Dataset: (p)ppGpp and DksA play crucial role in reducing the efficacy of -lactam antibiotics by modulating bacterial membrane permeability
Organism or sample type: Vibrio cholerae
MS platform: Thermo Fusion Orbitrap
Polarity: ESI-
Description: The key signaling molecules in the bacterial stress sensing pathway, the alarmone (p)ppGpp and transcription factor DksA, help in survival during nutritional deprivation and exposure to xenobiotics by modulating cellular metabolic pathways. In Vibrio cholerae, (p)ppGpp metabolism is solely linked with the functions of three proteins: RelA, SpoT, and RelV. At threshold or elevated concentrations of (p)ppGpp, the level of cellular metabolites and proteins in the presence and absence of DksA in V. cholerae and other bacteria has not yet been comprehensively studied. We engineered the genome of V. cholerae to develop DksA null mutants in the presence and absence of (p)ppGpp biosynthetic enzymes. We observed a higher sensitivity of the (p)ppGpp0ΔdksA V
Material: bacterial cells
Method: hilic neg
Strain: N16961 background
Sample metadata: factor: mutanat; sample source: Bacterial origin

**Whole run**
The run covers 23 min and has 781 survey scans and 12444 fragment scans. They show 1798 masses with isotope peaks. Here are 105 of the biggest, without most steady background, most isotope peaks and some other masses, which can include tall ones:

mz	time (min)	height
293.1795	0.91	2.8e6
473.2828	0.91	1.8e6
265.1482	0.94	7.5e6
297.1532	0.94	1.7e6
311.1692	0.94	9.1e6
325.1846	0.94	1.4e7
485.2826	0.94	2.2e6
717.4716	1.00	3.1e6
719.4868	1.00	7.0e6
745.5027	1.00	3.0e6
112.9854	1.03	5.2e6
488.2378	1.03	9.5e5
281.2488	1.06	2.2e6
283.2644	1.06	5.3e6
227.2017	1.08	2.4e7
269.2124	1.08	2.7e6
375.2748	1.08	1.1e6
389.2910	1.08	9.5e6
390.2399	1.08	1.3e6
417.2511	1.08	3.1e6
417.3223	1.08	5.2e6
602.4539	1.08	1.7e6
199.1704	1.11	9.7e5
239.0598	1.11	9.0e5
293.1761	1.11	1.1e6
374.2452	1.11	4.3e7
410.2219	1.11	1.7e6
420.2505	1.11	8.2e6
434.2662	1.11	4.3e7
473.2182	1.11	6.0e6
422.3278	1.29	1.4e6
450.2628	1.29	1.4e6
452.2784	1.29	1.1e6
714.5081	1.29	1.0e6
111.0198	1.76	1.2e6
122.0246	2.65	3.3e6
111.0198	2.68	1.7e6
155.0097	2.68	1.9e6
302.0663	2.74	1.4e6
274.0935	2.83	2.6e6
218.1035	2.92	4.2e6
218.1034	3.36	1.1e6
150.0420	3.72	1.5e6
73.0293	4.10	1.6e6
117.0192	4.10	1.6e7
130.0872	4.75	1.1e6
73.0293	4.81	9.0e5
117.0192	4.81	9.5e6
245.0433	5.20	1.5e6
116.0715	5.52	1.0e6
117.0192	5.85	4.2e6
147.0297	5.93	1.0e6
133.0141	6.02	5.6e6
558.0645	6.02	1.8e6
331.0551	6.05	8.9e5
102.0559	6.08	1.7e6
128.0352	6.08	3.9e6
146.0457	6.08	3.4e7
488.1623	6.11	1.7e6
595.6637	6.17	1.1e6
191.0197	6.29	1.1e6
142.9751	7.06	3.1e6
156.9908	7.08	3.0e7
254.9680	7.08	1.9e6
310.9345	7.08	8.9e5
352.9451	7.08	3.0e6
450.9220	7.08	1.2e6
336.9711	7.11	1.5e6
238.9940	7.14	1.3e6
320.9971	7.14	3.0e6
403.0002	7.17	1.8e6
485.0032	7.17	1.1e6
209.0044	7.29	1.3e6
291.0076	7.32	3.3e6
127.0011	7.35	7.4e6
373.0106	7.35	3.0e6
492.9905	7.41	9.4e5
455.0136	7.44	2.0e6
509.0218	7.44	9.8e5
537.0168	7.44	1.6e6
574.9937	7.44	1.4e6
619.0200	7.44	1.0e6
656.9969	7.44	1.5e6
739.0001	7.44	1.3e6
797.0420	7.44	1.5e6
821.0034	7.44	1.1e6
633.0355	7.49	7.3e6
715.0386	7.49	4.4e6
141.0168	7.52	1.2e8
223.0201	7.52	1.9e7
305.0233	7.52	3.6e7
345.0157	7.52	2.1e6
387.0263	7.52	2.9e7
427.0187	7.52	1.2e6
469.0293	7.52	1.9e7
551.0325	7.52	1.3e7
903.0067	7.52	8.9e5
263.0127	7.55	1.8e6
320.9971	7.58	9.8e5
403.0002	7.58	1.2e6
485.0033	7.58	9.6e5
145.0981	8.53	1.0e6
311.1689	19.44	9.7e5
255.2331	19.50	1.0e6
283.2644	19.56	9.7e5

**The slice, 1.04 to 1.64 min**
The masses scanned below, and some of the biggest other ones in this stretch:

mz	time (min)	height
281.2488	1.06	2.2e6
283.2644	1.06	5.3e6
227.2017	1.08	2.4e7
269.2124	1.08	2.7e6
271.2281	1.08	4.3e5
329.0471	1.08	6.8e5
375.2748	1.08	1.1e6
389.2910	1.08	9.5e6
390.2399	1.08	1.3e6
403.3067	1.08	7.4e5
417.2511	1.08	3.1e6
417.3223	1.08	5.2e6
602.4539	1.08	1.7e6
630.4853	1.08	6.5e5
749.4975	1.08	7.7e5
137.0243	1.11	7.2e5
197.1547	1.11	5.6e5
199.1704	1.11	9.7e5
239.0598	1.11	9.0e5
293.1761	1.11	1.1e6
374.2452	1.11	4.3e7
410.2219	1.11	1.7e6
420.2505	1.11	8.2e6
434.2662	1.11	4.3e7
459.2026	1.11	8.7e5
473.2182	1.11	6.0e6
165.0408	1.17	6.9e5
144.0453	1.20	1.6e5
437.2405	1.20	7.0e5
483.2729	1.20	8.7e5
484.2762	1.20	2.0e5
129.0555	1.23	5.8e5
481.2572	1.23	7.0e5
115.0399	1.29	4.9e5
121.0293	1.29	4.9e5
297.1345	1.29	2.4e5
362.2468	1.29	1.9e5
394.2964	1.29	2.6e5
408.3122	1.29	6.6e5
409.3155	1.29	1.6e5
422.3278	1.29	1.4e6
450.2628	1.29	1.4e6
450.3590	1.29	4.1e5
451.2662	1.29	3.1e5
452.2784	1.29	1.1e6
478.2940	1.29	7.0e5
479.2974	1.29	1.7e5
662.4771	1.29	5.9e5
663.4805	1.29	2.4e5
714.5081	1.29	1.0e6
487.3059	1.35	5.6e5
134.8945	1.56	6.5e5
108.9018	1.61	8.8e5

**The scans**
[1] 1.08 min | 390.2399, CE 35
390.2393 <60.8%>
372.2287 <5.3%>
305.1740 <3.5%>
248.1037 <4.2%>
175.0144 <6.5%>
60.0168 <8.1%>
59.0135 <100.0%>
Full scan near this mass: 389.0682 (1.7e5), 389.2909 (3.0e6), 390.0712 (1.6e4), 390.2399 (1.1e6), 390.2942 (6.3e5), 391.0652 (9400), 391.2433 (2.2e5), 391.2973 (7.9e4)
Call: Formula C21H33N3O4 ([M-H]-), rings plus double bonds: 7. No structure assigned.
Peaks:
59.0135: C2H3O2-
248.1037: C12H14N3O3- (C9H18O lost)
372.2287: C21H30N3O3- (H2O lost)
390.2393: C21H32N3O4- precursor

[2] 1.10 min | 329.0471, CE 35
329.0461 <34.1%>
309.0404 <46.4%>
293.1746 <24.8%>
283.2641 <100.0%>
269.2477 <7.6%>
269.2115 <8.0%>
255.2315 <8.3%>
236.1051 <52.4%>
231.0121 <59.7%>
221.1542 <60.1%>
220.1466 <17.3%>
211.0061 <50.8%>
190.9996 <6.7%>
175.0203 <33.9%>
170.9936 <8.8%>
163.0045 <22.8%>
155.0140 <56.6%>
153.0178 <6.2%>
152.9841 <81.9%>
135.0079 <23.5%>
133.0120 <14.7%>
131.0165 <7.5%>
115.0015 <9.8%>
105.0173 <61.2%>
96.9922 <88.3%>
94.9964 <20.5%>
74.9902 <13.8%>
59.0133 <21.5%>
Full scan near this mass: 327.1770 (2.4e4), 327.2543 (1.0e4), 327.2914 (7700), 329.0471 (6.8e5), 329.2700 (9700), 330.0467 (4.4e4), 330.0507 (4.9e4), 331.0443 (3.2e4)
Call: Neutral losses: HF to 309.0404. No confident formula. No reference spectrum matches.

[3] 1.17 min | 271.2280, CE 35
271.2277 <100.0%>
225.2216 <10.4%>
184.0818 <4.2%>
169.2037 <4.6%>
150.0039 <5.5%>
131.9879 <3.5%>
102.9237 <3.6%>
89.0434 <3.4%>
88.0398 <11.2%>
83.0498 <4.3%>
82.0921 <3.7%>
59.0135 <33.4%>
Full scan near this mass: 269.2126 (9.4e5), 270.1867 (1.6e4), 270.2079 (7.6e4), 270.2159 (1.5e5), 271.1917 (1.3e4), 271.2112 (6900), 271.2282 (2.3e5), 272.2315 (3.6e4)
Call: The ion is C16H31O3-. Likely class: Fatty Acyls.
Peaks:
59.0135: C2H3O2-
83.0498: C5H7O- (C11H24O2 lost)
225.2216: C15H29O- (CH2O2 lost)
271.2277: C16H31O3- precursor

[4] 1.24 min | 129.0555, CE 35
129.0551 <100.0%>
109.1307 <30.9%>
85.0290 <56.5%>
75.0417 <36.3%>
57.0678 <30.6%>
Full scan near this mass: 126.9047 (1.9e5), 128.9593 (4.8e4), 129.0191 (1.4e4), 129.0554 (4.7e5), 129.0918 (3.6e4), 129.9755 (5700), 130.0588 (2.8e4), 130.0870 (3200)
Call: Tentative composition C6H9O3-.

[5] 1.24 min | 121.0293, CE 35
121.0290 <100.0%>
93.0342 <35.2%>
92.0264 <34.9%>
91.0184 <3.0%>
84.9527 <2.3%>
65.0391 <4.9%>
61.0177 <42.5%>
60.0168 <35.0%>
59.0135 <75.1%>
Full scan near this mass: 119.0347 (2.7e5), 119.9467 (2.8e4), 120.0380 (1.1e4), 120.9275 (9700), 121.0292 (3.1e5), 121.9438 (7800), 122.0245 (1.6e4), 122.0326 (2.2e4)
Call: Likely formula C7H6O2 ([M-H]-, ion C7H5O2-).

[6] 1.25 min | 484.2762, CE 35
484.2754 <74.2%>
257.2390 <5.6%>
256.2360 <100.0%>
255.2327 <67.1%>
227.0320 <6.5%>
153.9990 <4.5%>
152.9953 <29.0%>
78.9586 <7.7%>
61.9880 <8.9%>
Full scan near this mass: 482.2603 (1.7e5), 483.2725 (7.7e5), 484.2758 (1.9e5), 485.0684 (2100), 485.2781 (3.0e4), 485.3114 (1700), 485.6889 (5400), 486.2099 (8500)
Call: The ion is C22H44O9P-. The selected precursor is its M+1 isotope peak.

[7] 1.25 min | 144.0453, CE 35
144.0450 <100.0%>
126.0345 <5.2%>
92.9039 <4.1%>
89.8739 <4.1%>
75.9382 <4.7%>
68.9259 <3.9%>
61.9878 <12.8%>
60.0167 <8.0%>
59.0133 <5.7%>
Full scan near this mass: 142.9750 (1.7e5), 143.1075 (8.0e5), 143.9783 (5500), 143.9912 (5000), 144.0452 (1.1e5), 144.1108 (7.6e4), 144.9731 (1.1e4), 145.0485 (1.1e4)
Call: Tentative composition C9H6NO-. This scan alone may not settle the call.

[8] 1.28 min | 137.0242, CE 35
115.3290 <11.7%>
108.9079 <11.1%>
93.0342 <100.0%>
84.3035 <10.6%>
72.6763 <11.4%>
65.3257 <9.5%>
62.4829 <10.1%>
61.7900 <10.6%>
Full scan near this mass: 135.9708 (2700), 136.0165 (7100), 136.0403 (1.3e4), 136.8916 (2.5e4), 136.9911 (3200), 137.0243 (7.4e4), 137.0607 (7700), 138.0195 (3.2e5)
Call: Tentative composition C7H5O3-.
Peaks:
93.0342: C6H5O- (CO2 lost)
Structure candidates for C7H6O3 [M-H]-, most likely first:
0.15 Salicylic acid, O=C(O)c1ccccc1O
0.85 other

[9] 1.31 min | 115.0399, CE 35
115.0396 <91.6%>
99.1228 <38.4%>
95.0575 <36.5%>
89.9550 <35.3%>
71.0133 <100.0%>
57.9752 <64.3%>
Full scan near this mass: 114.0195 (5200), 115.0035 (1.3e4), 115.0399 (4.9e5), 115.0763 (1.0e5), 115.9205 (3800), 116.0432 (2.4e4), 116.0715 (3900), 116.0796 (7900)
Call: The ion is C5H7O3-. This scan alone may not settle the call.

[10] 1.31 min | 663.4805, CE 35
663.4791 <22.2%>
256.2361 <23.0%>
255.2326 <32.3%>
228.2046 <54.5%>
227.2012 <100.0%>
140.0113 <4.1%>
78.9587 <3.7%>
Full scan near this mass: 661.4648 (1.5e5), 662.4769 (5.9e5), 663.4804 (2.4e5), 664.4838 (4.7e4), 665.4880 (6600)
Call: [M-H]- of PE 30:0, C35H70NO8P. The selected precursor is its M+1 isotope peak.

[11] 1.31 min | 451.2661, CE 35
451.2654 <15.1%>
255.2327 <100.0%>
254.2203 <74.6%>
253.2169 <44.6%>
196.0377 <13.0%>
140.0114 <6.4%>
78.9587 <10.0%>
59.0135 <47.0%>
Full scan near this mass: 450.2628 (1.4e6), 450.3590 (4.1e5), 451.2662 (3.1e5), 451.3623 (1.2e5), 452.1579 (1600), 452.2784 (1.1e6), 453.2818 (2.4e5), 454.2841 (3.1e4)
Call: Probably LPE 16:1, C21H42NO7P, as [M-H]-. The selected precursor is its M+1 isotope peak.

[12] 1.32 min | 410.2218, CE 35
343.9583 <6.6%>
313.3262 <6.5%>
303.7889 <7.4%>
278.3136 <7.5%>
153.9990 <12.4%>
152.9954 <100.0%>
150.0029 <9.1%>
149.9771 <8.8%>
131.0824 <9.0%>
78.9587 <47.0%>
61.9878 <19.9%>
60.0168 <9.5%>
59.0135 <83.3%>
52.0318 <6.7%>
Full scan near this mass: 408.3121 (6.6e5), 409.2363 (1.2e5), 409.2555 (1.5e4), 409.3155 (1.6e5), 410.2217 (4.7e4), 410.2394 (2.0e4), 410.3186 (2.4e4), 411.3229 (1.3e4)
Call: The ion is C21H33ClN3O3-. This scan alone may not settle the call.
Peaks:
59.0135: C2H3O2-
78.9587: CClO2-
131.0824: C5H11N2O2-

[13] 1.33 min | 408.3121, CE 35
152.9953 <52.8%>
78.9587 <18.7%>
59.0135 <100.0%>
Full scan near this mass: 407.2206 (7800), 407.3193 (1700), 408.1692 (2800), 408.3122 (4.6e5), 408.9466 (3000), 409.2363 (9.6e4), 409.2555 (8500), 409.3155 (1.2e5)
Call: Tentative composition C24H42NO4-. This scan alone may not settle the call.
Peaks:
59.0135: C2H3O2-

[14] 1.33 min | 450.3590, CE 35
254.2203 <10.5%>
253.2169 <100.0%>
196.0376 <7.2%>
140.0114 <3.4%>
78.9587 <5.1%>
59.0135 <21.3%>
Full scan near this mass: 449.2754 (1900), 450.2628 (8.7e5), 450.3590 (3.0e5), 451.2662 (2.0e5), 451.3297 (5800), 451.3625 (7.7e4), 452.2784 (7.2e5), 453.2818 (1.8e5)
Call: The ion is C27H48NO4-. This scan alone may not settle the call. The spectrum may be mixed.
Peaks:
59.0135: C2H3O2-
253.2169: C16H29O2- (C11H19NO2 lost)

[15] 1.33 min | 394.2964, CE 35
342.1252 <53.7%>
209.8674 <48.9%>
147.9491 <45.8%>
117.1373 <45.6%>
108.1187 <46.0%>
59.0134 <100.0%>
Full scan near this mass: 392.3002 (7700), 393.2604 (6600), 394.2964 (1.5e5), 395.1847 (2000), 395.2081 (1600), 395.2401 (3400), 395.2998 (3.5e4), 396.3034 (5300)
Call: The ion is C23H40NO4-. Much of the strong signal is not assigned to this ion.

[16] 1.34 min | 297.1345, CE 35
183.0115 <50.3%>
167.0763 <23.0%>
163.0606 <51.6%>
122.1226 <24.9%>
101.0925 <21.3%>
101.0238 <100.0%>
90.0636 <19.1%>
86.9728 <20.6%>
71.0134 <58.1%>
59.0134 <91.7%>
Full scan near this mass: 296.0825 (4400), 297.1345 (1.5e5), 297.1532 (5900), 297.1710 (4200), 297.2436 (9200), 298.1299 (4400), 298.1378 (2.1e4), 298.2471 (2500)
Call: The ion is C15H21O6-.
Peaks:
59.0134: C2H3O2-
71.0134: C3H3O2-
101.0238: C4H5O3- (C11H16O3 lost)
163.0606: C6H11O5- (C9H10O lost)
Structure candidates for C15H22O6 [M-H]-, most likely first:
0.23 2-[2-(4-methoxyphenyl)ethoxy]-6-methyloxane-3,4,5-triol, COc1ccc(CCOC2OC(C)C(O)C(O)C2O)cc1
0.77 other

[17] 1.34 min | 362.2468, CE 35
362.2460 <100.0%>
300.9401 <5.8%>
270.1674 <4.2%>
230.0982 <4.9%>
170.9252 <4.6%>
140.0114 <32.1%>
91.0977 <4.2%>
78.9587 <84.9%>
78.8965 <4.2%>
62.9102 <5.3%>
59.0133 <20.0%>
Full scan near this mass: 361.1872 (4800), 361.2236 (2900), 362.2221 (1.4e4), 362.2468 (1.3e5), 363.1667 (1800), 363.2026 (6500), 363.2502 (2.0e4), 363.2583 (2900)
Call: The ion is C18H37NO4P-. This scan alone may not settle the call.
Peaks:
78.9587: O3P-
140.0114: C2H7NO4P-
362.2460: C18H37NO4P- precursor

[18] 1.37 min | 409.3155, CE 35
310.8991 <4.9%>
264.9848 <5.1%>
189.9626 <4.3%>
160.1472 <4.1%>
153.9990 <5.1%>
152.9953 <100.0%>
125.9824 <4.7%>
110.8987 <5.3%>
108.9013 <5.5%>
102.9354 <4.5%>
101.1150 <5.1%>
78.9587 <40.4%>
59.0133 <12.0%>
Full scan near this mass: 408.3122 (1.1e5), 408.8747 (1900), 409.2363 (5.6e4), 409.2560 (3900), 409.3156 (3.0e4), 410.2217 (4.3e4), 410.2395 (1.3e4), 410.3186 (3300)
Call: Tentative composition C24H42NO4-. The selected precursor is its M+1 isotope peak. The spectrum may be mixed.

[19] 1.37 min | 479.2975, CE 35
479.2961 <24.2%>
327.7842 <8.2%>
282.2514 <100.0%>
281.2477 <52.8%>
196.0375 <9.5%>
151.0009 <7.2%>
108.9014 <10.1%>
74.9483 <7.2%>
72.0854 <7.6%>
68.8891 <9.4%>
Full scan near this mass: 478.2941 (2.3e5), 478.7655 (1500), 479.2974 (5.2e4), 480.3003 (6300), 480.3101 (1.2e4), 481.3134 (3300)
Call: The ion is C23H45NO7P-. The selected precursor is its M+1 isotope peak.

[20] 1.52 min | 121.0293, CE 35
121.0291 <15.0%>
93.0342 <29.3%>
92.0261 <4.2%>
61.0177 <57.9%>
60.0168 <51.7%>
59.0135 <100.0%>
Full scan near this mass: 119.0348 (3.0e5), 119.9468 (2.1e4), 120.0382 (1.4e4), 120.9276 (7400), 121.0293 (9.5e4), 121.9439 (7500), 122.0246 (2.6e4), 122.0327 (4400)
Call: Likely formula C7H6O2 ([M-H]-, ion C7H5O2-).

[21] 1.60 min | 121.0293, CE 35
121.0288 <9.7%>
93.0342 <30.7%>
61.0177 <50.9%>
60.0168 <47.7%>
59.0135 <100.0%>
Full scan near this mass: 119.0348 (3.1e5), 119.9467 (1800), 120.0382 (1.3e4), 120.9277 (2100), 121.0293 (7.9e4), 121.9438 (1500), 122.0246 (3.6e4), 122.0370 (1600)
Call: Likely formula C7H6O2 ([M-H]-, ion C7H5O2-).

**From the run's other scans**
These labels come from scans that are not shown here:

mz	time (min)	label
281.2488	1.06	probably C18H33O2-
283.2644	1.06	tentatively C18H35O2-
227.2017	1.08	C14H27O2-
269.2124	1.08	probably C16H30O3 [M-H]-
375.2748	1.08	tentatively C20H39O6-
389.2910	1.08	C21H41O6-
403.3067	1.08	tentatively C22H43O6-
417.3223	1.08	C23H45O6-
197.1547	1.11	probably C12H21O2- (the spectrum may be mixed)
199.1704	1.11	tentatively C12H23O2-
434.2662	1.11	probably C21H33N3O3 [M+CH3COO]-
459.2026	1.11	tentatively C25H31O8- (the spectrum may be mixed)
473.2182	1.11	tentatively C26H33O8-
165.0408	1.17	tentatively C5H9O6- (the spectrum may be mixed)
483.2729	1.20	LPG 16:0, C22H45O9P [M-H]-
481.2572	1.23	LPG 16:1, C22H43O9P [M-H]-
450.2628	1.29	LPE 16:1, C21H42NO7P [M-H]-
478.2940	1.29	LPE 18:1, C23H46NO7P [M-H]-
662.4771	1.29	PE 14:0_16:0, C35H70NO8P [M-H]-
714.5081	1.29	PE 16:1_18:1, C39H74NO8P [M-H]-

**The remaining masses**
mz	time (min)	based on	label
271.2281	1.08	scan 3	C16H31O3-
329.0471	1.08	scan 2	unknown
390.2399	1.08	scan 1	probably C21H33N3O4 [M-H]-
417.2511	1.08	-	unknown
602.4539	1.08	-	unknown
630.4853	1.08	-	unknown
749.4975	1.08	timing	probably [2M-H]- of the molecule that gives 434.2662 (C21H33N3O3)
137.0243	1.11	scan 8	tentatively C7H5O3-
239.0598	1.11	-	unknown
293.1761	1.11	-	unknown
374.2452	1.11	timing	probably [M-H]- of the molecule that gives 434.2662 (C21H33N3O3)
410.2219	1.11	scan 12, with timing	probably [M+Cl]- of the molecule that gives 434.2662 (C21H33N3O3)
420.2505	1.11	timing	probably [M+HCOO]- of the molecule that gives 434.2662 (C21H33N3O3)
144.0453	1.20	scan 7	tentatively C9H6NO-
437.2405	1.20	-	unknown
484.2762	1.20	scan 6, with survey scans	probably an isotope peak of 483.2729
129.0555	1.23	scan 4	tentatively C6H9O3-
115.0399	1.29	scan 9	probably C5H7O3-
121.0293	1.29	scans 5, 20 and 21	probably C7H6O2 [M-H]-
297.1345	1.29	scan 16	C15H21O6-
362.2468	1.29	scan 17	probably C18H37NO4P-
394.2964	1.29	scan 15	probably C23H40NO4- (the spectrum may be mixed)
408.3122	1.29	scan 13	tentatively C24H42NO4-
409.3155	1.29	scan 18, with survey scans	probably an isotope peak of 408.3122
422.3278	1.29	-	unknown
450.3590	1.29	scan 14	probably C27H48NO4- (the spectrum may be mixed)
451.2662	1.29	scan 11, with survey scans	probably an isotope peak of 450.2628
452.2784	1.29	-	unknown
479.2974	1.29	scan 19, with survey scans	probably an isotope peak of 478.2940
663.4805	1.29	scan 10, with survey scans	probably an isotope peak of 662.4771
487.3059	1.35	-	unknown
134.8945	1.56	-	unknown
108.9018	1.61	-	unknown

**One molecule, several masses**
- At 1.11 min, 5 masses probably come from one molecule, C21H33N3O3: 434.2662 [M+CH3COO]-, 374.2452 [M-H]-, 420.2505 [M+HCOO]-, 410.2219 [M+Cl]- and 749.4975 [2M-H]-.